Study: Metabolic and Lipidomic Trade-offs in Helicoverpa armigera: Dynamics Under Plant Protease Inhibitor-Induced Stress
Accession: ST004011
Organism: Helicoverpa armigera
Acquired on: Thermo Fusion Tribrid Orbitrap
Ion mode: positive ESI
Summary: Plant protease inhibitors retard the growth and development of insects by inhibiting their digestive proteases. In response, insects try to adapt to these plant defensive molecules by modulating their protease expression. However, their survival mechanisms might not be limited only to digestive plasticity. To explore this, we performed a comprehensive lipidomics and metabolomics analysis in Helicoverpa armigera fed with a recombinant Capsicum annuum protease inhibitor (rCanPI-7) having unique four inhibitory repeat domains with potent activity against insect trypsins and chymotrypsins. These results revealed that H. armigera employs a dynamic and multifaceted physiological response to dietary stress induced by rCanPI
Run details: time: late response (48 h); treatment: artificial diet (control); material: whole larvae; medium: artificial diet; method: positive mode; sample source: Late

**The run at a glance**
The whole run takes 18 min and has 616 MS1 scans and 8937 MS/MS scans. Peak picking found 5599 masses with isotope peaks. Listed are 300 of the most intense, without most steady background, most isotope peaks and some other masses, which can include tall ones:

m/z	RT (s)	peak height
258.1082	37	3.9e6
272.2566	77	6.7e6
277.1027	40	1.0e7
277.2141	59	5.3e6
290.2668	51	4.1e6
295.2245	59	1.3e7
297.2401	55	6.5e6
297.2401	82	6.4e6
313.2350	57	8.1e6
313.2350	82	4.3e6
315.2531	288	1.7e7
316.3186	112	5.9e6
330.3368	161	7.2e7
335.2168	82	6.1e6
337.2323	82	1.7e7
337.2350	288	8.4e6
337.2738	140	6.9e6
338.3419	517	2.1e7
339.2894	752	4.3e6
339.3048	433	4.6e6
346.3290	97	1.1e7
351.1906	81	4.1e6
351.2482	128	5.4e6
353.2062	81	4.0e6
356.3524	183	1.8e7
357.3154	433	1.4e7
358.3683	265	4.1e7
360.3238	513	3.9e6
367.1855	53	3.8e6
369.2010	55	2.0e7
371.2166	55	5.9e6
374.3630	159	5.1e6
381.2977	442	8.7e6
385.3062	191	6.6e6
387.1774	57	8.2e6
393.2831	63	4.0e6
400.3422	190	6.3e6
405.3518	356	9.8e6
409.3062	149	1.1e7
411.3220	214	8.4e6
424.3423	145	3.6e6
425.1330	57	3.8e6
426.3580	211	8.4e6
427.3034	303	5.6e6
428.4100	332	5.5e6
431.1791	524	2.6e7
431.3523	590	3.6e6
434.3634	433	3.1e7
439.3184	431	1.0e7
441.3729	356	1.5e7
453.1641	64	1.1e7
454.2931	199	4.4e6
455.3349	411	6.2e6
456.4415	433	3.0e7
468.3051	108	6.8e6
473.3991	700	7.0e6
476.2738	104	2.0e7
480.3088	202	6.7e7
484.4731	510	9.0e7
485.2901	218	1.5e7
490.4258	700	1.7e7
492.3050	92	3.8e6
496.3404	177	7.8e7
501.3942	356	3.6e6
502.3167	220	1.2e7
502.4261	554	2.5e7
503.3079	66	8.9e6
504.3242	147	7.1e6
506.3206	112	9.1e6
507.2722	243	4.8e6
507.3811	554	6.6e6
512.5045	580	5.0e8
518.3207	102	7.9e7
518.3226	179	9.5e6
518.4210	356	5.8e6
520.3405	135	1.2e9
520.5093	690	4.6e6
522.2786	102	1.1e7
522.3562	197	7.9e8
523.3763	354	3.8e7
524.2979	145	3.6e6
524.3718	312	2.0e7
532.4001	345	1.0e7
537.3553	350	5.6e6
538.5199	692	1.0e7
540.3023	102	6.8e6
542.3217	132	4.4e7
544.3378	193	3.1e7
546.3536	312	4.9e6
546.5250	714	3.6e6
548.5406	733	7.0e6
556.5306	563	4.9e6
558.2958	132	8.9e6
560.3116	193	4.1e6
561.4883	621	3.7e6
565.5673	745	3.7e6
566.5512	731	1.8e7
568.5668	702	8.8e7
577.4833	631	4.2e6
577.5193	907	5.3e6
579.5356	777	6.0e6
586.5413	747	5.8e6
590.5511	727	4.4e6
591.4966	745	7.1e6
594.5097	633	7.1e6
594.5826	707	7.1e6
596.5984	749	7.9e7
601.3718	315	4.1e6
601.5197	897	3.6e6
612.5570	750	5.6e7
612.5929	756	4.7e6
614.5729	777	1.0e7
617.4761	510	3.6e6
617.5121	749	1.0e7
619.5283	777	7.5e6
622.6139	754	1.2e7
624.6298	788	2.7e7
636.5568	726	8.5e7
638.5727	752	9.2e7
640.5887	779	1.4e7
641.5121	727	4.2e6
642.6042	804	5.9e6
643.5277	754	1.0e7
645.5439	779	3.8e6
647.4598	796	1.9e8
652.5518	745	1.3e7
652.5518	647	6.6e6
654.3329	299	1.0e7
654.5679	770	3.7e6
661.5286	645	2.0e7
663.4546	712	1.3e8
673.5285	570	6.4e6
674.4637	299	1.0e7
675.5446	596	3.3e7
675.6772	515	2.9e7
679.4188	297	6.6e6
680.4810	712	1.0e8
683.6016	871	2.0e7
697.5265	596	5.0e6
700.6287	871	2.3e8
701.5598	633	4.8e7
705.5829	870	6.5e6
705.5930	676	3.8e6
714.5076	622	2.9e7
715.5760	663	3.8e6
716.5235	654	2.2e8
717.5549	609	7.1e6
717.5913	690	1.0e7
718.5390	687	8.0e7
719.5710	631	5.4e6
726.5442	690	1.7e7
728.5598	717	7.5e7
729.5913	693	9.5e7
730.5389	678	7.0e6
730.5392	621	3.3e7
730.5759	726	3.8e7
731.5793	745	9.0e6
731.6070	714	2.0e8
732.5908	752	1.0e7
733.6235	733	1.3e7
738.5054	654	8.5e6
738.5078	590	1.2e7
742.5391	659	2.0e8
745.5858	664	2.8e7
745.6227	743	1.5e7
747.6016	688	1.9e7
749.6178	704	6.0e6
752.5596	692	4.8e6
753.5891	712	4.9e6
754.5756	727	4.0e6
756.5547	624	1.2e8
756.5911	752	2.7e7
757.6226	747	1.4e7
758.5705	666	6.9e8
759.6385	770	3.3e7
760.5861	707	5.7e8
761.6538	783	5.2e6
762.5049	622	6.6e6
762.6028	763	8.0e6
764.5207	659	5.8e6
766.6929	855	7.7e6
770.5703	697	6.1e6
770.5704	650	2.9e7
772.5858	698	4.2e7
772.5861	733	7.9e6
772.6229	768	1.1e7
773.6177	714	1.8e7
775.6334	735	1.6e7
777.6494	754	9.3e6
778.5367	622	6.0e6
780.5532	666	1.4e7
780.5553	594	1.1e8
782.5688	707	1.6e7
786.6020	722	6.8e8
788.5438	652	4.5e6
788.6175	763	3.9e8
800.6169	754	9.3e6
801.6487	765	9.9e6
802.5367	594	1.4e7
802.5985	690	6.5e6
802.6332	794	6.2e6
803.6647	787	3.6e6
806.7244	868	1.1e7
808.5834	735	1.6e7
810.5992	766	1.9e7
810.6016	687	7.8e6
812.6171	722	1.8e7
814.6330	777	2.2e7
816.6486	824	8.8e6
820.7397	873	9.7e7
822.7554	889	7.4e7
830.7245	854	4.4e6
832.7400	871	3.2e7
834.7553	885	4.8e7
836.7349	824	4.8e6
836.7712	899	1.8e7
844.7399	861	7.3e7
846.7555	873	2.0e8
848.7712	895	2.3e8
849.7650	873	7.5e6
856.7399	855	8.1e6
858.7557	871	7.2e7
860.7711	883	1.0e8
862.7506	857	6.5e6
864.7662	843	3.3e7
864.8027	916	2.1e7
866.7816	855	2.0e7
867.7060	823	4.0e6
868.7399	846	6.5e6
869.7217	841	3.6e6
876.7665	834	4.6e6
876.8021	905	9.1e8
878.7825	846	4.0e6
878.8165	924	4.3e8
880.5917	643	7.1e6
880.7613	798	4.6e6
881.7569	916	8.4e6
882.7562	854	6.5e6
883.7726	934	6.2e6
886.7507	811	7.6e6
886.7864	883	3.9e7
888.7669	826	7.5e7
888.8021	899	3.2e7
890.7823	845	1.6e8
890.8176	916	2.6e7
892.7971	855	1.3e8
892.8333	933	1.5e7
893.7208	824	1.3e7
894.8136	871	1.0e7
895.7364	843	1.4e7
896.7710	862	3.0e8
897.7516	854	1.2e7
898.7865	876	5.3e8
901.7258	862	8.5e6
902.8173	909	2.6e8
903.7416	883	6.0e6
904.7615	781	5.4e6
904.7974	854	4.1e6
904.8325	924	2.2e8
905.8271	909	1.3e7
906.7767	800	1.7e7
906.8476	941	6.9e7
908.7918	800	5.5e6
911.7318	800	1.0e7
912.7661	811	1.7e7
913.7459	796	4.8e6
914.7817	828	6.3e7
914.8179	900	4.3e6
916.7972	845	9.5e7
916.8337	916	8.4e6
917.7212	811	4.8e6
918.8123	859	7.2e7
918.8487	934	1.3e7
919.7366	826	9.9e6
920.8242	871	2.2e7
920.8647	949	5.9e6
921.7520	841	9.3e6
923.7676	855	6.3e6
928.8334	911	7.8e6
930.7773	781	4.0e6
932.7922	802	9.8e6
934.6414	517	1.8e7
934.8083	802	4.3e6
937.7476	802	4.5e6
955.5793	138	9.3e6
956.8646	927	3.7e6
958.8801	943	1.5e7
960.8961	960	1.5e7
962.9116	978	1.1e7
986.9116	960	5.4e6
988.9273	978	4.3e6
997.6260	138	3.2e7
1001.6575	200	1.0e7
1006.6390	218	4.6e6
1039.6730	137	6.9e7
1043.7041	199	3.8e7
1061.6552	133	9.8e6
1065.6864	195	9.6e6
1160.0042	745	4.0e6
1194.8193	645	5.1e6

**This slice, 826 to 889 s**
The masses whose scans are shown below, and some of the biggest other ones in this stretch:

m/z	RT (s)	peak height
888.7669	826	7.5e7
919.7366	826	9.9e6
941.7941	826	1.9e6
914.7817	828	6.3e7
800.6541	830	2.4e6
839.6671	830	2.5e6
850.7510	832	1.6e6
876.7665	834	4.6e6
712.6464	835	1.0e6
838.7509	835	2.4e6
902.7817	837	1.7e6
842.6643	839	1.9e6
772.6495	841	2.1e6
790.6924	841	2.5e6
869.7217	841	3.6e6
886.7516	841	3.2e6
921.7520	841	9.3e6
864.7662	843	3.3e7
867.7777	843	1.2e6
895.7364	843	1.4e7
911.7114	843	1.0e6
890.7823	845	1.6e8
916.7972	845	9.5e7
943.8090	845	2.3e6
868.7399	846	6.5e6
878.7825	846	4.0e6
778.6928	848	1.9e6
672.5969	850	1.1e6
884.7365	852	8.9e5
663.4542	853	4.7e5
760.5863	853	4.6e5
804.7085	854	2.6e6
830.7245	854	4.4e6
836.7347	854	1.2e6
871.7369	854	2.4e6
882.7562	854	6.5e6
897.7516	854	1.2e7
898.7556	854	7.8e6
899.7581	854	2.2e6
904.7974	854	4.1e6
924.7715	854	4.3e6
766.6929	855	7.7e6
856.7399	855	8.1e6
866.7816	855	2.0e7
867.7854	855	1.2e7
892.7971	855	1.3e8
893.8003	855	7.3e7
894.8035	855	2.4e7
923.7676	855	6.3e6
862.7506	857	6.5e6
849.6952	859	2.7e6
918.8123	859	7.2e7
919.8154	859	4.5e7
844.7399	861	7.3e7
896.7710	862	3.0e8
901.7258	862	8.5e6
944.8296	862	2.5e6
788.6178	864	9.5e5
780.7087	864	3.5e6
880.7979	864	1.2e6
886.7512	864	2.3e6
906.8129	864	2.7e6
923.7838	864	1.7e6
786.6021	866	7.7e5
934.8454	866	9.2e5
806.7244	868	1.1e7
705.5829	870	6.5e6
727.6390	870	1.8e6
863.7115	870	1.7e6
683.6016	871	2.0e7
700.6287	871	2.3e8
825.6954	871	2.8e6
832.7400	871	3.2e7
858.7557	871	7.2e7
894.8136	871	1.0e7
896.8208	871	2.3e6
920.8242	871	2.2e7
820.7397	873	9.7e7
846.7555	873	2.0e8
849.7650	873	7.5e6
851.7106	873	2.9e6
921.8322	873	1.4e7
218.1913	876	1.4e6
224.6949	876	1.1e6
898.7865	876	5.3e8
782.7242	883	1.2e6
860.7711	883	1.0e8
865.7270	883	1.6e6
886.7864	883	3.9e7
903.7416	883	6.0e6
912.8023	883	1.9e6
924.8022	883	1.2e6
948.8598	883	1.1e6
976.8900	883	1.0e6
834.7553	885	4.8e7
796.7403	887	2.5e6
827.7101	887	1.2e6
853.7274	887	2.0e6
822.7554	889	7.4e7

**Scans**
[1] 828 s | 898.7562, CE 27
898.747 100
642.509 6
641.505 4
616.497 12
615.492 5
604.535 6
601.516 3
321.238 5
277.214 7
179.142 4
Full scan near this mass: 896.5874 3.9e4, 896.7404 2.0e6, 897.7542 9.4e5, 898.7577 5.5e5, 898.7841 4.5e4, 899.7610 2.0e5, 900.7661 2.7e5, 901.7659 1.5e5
Ion formula probably C55H102NaO7+. What was isolated is the M+1 isotope of that ion.

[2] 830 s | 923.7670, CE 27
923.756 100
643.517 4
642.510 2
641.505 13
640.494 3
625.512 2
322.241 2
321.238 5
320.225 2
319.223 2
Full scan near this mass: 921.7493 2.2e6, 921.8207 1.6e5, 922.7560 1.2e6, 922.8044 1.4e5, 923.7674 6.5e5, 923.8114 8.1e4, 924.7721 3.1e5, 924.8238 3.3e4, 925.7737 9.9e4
No confident formula. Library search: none.

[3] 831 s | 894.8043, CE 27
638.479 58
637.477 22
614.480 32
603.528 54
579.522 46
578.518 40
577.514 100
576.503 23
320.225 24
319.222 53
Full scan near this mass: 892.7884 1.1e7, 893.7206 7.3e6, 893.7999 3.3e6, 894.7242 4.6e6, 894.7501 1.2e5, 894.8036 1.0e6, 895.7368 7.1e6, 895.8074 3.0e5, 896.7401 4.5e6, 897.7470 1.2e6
Ion formula probably C55H106NO7+. What was isolated is the M+2 isotope of that ion. The spectrum may be mixed.

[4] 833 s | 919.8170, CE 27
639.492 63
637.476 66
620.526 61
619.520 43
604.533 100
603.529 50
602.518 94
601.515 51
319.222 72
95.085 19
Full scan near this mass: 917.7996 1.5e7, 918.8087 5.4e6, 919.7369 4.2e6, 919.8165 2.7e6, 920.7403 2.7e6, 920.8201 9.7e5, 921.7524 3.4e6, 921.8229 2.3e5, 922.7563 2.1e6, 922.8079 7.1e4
Ion formula probably C57H108NO7+. What was isolated is the M+1 isotope of that ion. The spectrum may be mixed.

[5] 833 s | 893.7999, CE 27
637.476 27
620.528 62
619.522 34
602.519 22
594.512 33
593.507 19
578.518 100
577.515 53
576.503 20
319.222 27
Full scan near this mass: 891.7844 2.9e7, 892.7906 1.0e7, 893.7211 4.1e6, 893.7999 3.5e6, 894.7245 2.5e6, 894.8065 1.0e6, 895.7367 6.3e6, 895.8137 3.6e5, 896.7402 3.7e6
Ion formula probably C55H106NO7+. What was isolated is the M+1 isotope of that ion. The spectrum may be mixed.

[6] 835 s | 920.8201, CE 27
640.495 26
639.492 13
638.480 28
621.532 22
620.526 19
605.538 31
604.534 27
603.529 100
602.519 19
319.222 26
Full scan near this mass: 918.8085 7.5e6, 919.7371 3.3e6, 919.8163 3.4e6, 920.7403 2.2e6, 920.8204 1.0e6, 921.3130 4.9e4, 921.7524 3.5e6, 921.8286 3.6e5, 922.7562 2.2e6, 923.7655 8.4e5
Ion formula probably C57H108NO7+. What was isolated is the M+2 isotope of that ion. The spectrum may be mixed.

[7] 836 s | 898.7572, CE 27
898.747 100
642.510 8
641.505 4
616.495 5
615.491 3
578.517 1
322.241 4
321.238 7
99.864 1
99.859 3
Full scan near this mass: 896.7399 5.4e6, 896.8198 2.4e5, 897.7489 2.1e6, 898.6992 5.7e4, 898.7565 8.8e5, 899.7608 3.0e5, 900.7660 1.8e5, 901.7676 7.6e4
Ion formula probably C55H102NaO7+. What was isolated is the M+1 isotope of that ion.

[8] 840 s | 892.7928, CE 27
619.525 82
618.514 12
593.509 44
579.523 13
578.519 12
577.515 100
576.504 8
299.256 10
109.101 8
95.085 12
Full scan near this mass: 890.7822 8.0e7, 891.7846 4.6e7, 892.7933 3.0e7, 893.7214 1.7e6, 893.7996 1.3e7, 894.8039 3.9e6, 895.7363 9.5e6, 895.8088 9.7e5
Ion formula probably C55H106NO7+.

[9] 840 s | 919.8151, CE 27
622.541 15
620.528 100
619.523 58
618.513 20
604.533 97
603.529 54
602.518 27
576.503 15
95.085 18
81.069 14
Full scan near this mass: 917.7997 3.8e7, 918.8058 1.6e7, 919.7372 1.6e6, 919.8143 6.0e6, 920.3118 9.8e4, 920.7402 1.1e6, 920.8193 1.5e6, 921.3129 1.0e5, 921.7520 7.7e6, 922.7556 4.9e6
Ion formula probably C57H108NO7+. What was isolated is the M+1 isotope of that ion.

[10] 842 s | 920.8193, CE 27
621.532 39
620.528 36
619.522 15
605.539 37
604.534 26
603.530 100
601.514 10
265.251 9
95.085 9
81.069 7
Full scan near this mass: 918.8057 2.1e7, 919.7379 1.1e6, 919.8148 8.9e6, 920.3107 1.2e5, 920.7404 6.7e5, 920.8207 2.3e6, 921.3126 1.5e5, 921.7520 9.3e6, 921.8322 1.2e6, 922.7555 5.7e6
Ion formula probably C57H108NO7+. What was isolated is the M+2 isotope of that ion.

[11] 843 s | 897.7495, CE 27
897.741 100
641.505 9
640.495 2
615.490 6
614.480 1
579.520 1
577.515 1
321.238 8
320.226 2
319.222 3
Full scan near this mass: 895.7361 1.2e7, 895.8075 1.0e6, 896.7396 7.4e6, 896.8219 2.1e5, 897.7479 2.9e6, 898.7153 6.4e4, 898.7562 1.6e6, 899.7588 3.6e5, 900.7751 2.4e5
Peaks explained: 615.490 C37H68NaO5+, 321.238 C18H34NaO3+, 319.222 C18H32NaO3+. Composition C55H102NaO7+; not identified further.

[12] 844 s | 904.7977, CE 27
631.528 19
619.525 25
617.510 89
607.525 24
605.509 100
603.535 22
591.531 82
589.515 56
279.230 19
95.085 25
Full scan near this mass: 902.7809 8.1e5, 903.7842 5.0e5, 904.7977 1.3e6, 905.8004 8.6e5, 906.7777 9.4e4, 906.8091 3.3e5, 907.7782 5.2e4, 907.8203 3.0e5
Fragment formulas: 617.510 C39H69O5+, 605.509 C38H69O5+. C56H106NO7+; most likely C56H102O7 as [M+NH4]+. No structure assigned. Class: Glycerolipids.

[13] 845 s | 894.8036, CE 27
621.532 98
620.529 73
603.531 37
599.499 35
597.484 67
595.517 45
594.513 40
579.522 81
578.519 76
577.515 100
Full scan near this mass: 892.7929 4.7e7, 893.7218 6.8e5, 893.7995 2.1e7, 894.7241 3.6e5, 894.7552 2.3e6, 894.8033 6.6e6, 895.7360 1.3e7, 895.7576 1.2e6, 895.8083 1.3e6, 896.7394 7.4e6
Ion formula probably C55H106NO7+. What was isolated is the M+2 isotope of that ion.

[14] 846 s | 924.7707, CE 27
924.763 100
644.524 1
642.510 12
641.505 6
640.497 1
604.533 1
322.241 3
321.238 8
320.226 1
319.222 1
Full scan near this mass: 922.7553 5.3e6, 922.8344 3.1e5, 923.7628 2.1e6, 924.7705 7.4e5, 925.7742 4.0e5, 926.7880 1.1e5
Ion formula probably C57H104NaO7+. What was isolated is the M+1 isotope of that ion.

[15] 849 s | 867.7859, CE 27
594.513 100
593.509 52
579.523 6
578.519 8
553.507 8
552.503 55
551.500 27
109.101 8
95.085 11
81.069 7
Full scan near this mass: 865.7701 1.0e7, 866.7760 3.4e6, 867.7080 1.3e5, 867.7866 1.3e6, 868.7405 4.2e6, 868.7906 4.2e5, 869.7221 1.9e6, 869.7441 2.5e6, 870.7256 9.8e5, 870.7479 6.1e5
Composition C53H104NO7+; not identified further. What was isolated is the M+1 isotope of that ion.

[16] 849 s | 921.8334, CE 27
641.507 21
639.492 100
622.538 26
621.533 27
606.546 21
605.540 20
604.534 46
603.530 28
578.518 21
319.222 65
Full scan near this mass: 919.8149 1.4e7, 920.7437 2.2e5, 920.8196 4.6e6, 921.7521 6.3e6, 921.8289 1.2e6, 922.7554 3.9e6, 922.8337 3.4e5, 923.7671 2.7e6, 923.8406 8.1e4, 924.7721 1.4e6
No confident formula. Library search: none. The spectrum may be mixed.

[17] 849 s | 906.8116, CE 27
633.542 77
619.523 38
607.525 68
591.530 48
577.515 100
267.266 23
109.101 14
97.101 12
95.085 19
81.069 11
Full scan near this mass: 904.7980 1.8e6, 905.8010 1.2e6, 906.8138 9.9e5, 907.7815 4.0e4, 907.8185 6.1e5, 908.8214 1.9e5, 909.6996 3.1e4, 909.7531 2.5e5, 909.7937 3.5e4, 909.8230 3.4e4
Assigned product ions: 633.542 C40H73O5+, 577.515 C37H69O4+. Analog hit: TG 53:2 | [M+NH4]+ | delta +15.9949 | +O. So [M+NH4]+ of C56H104O7. Likely change: an extra oxygen (hydroxylated or oxidized form). Treat the relationship as a lead only.

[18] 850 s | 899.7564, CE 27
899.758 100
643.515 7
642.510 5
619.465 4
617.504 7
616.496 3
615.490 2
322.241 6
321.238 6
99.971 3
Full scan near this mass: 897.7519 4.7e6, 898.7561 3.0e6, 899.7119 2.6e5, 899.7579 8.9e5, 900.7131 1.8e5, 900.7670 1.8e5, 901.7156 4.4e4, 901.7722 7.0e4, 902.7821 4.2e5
Ion formula probably C55H102NaO7+. What was isolated is the M+2 isotope of that ion.

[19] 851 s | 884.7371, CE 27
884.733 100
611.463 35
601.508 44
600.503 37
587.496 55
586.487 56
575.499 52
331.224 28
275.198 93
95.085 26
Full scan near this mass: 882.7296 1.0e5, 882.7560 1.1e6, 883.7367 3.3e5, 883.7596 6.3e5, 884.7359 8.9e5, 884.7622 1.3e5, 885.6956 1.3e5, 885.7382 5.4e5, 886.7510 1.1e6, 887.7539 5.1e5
Fragments with one fitting formula: 95.085 C7H11+. No confident formula. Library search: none.

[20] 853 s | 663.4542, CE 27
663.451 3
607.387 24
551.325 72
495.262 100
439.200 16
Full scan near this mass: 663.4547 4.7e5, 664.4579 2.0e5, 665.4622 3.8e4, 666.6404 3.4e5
Neutral losses: C4H8 (butene) to 607.387. Level 2: Tris(2,4-di-tert-butylphenyl)phosphate | C42H63O4P | [M+H]+ | CC(C)(C)c1ccc(OP(=O)(Oc2ccc(C(C)(C)C)cc2C(C)(C)C)Oc2ccc(C(C)(C)C)cc2C(C)(C)C)c(C(C)(C)C)c1. Belongs to Organic phosphoric acids and derivatives.

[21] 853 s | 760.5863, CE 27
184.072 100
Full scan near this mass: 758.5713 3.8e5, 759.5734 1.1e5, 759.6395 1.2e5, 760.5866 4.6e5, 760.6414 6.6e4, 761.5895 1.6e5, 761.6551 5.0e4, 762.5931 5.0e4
C42H83NO8P+; most likely C42H82NO8P as [M+H]+. No structure assigned. Class: Glycerophospholipids.

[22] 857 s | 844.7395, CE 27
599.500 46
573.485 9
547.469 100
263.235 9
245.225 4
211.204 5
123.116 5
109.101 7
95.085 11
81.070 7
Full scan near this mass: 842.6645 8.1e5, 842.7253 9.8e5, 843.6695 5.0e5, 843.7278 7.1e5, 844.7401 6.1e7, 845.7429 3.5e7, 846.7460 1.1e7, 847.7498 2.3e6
[M+NH4]+ of TG 50:4, C53H94O6 (rule-based lipid annotation).

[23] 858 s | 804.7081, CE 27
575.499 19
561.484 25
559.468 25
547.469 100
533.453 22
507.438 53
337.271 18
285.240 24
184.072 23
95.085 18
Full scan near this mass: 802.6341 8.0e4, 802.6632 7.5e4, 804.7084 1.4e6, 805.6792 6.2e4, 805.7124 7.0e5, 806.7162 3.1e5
Assigned ions: 547.469 C35H63O4+, 507.438 C32H59O4+. triacylglycerol; TG 47:3; C50H90O6; [M+NH4]+.

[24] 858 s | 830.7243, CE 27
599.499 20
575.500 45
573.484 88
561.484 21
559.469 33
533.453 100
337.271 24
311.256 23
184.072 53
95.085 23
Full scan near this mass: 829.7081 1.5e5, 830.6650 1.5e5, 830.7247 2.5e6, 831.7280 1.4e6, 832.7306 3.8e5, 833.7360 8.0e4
Peaks explained: 575.500 C37H67O4+, 573.484 C37H65O4+, 533.453 C34H61O4+. Level 3: TG 49:4 | C52H92O6 | [M+NH4]+.

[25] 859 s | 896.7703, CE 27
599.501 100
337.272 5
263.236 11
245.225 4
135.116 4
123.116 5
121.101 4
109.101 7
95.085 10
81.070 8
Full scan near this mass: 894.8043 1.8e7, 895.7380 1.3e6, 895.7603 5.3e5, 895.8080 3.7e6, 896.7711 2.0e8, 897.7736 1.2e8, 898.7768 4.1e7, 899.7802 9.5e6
Level 3: TG 54:6 | C57H98O6 | [M+NH4]+.

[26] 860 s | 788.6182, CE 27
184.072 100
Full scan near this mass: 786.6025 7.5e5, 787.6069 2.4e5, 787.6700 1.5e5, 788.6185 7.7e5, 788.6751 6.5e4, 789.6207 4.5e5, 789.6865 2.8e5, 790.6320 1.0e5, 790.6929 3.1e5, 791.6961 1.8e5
C44H87NO8P+; most likely C44H86NO8P as [M+H]+. No structure assigned. Class: Glycerophospholipids.

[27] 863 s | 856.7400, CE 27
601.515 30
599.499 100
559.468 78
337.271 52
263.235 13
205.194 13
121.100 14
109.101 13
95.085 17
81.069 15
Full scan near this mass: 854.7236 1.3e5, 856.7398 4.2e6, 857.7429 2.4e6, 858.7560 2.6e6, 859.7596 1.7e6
Peaks explained: 601.515 C39H69O4+, 599.499 C39H67O4+, 559.468 C36H63O4+, 337.271 C21H37O3+, 95.085 C7H11+, 81.069 C6H9+. Lipid: TG 51:5 (C54H94O6, [M+NH4]+).

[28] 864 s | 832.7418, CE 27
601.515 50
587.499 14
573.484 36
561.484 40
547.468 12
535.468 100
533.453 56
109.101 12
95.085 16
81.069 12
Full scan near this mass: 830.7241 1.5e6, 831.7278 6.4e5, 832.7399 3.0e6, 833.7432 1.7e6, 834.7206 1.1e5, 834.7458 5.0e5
Assigned ions: 601.515 C39H69O4+, 573.484 C37H65O4+, 561.484 C36H65O4+, 535.468 C34H63O4+, 533.453 C34H61O4+, 95.085 C7H11+. [M+NH4]+ of TG 49:3, C52H94O6 (rule-based lipid annotation).

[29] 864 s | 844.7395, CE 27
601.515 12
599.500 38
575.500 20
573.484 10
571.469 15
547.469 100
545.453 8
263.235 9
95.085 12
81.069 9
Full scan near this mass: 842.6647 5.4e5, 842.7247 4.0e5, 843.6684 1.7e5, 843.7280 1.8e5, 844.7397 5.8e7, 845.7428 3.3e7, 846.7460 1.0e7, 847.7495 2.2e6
Assigned product ions: 599.500 C39H67O4+, 575.500 C37H67O4+, 571.469 C37H63O4+, 547.469 C35H63O4+. [M+NH4]+ of TG 50:4, C53H94O6 (rule-based lipid annotation).

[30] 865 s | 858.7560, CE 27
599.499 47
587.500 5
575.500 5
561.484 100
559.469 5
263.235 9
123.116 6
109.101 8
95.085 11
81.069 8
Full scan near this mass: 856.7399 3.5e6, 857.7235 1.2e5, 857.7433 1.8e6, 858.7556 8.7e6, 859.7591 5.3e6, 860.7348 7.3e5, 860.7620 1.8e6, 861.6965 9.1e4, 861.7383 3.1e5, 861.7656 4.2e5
Assigned ions: 599.499 C39H67O4+, 561.484 C36H65O4+, 263.235 C18H31O+, 95.085 C7H11+. Level 3: TG 51:4 | C54H96O6 | [M+NH4]+.

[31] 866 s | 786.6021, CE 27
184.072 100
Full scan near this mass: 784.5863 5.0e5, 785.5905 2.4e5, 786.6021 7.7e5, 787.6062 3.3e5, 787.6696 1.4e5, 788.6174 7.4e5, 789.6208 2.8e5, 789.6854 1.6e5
Composition C44H85NO8P+; not identified further. Class: Glycerophospholipids.

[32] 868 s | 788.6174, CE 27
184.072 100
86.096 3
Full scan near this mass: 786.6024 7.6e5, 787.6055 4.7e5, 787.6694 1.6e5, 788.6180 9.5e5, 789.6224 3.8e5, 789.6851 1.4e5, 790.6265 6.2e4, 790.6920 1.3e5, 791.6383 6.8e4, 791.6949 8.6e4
C44H87NO8P+; most likely C44H86NO8P as [M+H]+. No structure assigned. Class: Glycerophospholipids.

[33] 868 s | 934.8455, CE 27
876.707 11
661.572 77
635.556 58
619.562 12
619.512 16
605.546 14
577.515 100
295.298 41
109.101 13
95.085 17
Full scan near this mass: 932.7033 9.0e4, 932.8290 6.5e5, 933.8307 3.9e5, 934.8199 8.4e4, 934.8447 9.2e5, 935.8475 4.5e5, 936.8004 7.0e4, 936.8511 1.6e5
Assigned product ions: 661.572 C42H77O5+, 635.556 C40H75O5+, 577.515 C37H69O4+. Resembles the [M+NH4]+ spectrum of TG 51:1 (m/z 864.8015); the precursor differs by +C4H6O. That gives C58H108O7 ([M+NH4]+). The formula is firmer than the structure.

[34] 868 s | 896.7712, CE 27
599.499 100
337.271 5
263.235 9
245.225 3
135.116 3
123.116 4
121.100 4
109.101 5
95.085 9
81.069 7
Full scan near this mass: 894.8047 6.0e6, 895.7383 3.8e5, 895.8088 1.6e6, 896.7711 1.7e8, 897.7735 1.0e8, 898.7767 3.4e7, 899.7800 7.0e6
Assigned product ions: 599.499 C39H67O4+, 337.271 C21H37O3+, 263.235 C18H31O+, 109.101 C8H13+, 95.085 C7H11+, 81.069 C6H9+. [M+NH4]+ of TG 54:6, C57H98O6 (rule-based lipid annotation).

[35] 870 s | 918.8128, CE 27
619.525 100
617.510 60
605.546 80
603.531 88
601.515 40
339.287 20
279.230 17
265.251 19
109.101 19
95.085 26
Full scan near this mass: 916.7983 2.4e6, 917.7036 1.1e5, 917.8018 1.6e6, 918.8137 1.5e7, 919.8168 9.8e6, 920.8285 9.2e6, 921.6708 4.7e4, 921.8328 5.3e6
Fragments: 619.525 C39H71O5+, 605.546 C39H73O4+, 603.531 C39H71O4+. C57H108NO7+; most likely C57H104O7 as [M+NH4]+. No structure assigned. Class: Glycerolipids.

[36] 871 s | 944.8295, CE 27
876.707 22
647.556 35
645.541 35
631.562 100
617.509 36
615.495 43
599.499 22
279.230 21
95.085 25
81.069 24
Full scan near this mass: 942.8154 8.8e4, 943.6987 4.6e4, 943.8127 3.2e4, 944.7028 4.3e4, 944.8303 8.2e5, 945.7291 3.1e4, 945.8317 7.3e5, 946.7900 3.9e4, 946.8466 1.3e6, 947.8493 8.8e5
Assigned product ions: 631.562 C41H75O4+, 615.495 C39H67O5+. Ion formula probably C59H110NO7+.

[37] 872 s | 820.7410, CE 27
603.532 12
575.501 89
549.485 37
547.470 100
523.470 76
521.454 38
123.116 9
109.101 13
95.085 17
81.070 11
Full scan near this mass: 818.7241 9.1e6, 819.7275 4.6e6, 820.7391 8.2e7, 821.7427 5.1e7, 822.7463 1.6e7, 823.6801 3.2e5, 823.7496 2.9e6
Assigned product ions: 575.501 C37H67O4+, 549.485 C35H65O4+, 547.470 C35H63O4+, 523.470 C33H63O4+, 521.454 C33H61O4+, 95.085 C7H11+. Level 3: TG 48:2 | C51H94O6 | [M+NH4]+.

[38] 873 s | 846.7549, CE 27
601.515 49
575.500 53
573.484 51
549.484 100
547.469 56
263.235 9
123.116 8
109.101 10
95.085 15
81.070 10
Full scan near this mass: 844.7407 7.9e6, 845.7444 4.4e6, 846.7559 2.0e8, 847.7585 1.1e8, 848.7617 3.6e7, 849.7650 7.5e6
Fragment formulas: 575.500 C37H67O4+, 573.484 C37H65O4+, 549.484 C35H65O4+, 547.469 C35H63O4+. Lipid: TG 50:3 (C53H96O6, [M+NH4]+). Sum composition; the individual chains are not resolved.

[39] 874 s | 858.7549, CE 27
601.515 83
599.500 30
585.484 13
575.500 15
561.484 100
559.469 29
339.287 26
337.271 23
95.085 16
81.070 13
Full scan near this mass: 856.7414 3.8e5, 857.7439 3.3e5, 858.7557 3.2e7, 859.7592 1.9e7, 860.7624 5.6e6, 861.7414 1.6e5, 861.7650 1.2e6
Fragments: 601.515 C39H69O4+, 599.500 C39H67O4+, 561.484 C36H65O4+, 559.469 C36H63O4+, 339.287 C21H39O3+, 337.271 C21H37O3+. [M+NH4]+ of TG 51:4, C54H96O6 (rule-based lipid annotation).

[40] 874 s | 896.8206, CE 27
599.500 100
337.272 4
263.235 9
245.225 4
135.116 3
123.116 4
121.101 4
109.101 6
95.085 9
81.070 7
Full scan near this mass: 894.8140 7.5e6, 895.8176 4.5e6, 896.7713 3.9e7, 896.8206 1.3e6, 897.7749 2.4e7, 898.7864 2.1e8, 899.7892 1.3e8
Ion formula probably C55H108NO7+. What was isolated is the M+2 isotope of that ion. The spectrum may be mixed.

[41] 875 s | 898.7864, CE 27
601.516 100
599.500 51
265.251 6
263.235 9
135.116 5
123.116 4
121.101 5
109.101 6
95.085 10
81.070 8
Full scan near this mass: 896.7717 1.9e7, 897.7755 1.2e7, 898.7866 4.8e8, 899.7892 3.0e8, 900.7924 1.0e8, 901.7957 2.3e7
Peaks explained: 601.516 C39H69O4+, 599.500 C39H67O4+, 263.235 C18H31O+, 95.085 C7H11+. Lipid: TG 54:5 (C57H100O6, [M+NH4]+).

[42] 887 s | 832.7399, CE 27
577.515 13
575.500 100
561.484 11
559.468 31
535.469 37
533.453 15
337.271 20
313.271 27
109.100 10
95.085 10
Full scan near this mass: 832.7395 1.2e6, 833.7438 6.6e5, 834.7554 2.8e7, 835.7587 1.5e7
Peaks explained: 575.500 C37H67O4+, 559.468 C36H63O4+, 535.469 C34H63O4+, 313.271 C19H37O3+. Lipid: TG 49:3 (C52H94O6, [M+NH4]+).

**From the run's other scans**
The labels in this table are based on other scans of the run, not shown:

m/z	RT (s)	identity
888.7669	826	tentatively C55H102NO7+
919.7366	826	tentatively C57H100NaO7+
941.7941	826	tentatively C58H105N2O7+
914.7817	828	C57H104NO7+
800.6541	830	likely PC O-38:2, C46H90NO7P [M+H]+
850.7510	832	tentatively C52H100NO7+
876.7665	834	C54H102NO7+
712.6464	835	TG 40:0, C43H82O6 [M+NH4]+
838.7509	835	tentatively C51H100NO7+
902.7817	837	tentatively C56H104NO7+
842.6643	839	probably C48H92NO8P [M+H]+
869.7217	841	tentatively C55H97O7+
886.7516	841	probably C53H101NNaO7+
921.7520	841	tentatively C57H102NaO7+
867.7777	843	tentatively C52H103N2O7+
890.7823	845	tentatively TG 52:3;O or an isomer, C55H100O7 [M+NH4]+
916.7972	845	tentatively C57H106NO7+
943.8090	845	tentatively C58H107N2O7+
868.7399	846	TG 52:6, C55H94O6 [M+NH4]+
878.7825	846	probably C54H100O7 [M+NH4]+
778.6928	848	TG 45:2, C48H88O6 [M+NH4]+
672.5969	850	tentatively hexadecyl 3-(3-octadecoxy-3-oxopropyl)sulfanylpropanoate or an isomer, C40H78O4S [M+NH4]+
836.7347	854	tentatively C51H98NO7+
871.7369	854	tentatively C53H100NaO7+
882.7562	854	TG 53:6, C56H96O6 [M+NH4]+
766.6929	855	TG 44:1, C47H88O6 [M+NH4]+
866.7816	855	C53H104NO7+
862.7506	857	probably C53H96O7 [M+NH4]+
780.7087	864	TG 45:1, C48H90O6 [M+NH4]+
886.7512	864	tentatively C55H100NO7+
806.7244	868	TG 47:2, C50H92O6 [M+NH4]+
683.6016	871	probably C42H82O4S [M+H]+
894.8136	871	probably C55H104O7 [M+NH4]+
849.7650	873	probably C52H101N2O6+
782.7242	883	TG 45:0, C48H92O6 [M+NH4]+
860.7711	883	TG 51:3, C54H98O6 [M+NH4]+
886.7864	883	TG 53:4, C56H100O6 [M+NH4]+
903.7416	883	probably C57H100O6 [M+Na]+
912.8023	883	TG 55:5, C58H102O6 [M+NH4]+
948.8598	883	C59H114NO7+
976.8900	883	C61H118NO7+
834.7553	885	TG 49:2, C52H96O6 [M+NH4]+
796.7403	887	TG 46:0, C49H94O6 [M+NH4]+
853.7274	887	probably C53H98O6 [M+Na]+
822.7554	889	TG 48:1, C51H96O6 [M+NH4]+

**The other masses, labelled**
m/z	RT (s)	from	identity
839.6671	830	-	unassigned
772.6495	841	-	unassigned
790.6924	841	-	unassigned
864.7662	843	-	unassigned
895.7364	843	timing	probably [M+Na]+ of the molecule that gives 890.7823 (tentatively TG 52:3;O or an isomer)
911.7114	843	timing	probably [M+K]+ of the molecule that gives 890.7823 (tentatively TG 52:3;O or an isomer)
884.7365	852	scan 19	unassigned
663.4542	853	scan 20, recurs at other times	putatively Tris(2,4-di-tert-butylphenyl)phosphate, C42H63O4P [M+H]+, usually a lab contaminant (perhaps background, or a peak's tail)
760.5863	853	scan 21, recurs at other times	probably C42H82NO8P [M+H]+ (perhaps background, or a peak's tail)
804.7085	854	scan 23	TG 47:3, C50H90O6 [M+NH4]+
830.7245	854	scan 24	TG 49:4, C52H92O6 [M+NH4]+
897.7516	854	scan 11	C55H102NaO7+
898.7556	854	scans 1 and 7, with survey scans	probably an isotope peak of 897.7516
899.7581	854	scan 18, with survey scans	probably an isotope peak of 897.7516
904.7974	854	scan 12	probably C56H102O7 [M+NH4]+
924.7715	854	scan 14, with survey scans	probably an isotope peak of 923.7676
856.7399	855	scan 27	TG 51:5, C54H94O6 [M+NH4]+
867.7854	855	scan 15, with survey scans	probably an isotope peak of 866.7816
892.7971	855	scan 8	tentatively C55H106NO7+
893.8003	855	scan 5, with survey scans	probably an isotope peak of 892.7971
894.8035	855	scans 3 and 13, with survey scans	probably an isotope peak of 892.7971
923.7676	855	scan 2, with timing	probably [M+Na]+ of the molecule that gives 918.8123 (C57H104O7)
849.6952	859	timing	probably [M+Na]+ of the molecule that gives 844.7399 (TG 50:4)
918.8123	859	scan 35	probably C57H104O7 [M+NH4]+
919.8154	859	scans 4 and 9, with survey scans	probably an isotope peak of 918.8123
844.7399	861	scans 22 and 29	TG 50:4, C53H94O6 [M+NH4]+
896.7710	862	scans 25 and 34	TG 54:6, C57H98O6 [M+NH4]+
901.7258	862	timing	probably [M+Na]+ of the molecule that gives 896.7710 (TG 54:6)
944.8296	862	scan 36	tentatively C59H110NO7+
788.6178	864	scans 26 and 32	probably C44H86NO8P [M+H]+
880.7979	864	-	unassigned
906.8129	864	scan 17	probably C56H104O7 [M+NH4]+
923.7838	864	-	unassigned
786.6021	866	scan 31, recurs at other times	C44H85NO8P+ (perhaps background, or a peak's tail)
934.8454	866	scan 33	probably C58H108O7 [M+NH4]+
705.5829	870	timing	probably [M+Na]+ of the molecule that gives 683.6016 (C42H82O4S)
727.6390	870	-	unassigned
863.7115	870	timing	probably [M+Na]+ of the molecule that gives 858.7557 (TG 51:4)
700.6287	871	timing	probably [M+NH4]+ of the molecule that gives 683.6016 (C42H82O4S)
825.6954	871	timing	probably [M+Na]+ of the molecule that gives 820.7397 (TG 48:2)
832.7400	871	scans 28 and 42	TG 49:3, C52H94O6 [M+NH4]+
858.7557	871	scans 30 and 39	TG 51:4, C54H96O6 [M+NH4]+
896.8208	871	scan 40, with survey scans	probably an isotope peak of 894.8136
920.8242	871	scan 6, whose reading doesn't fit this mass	unassigned
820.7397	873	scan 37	TG 48:2, C51H94O6 [M+NH4]+
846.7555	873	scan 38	TG 50:3, C53H96O6 [M+NH4]+
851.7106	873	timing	probably [M+Na]+ of the molecule that gives 846.7555 (TG 50:3)
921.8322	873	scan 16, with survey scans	probably an isotope peak of 920.8242
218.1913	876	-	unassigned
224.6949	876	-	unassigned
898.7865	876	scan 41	TG 54:5, C57H100O6 [M+NH4]+
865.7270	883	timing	probably [M+Na]+ of the molecule that gives 860.7711 (TG 51:3)
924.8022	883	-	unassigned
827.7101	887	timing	probably [M+Na]+ of the molecule that gives 822.7554 (TG 48:1)

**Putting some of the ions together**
- At 845 s, 3 masses probably come from one molecule, tentatively TG 52:3;O or an isomer (C55H100O7): 890.7823 [M+NH4]+, 895.7364 [M+Na]+ and 911.7114 [M+K]+.
- At 859 s, 2 masses probably come from one molecule, C57H104O7: 918.8123 [M+NH4]+ and 923.7676 [M+Na]+.
- At 861 s, 2 masses probably come from one molecule, TG 50:4 (C53H94O6): 844.7399 [M+NH4]+ and 849.6952 [M+Na]+.
- At 862 s, 2 masses probably come from one molecule, TG 54:6 (C57H98O6): 896.7710 [M+NH4]+ and 901.7258 [M+Na]+.
- At 871 s, 2 masses probably come from one molecule, TG 51:4 (C54H96O6): 858.7557 [M+NH4]+ and 863.7115 [M+Na]+.
- At 871 s, 3 masses probably come from one molecule, C42H82O4S: 683.6016 [M+H]+, 705.5829 [M+Na]+ and 700.6287 [M+NH4]+.
- At 873 s, 2 masses probably come from one molecule, TG 50:3 (C53H96O6): 846.7555 [M+NH4]+ and 851.7106 [M+Na]+.
- At 873 s, 2 masses probably come from one molecule, TG 48:2 (C51H94O6): 820.7397 [M+NH4]+ and 825.6954 [M+Na]+.
- At 883 s, 2 masses probably come from one molecule, TG 51:3 (C54H98O6): 860.7711 [M+NH4]+ and 865.7270 [M+Na]+.
- At 889 s, 2 masses probably come from one molecule, TG 48:1 (C51H96O6): 822.7554 [M+NH4]+ and 827.7101 [M+Na]+.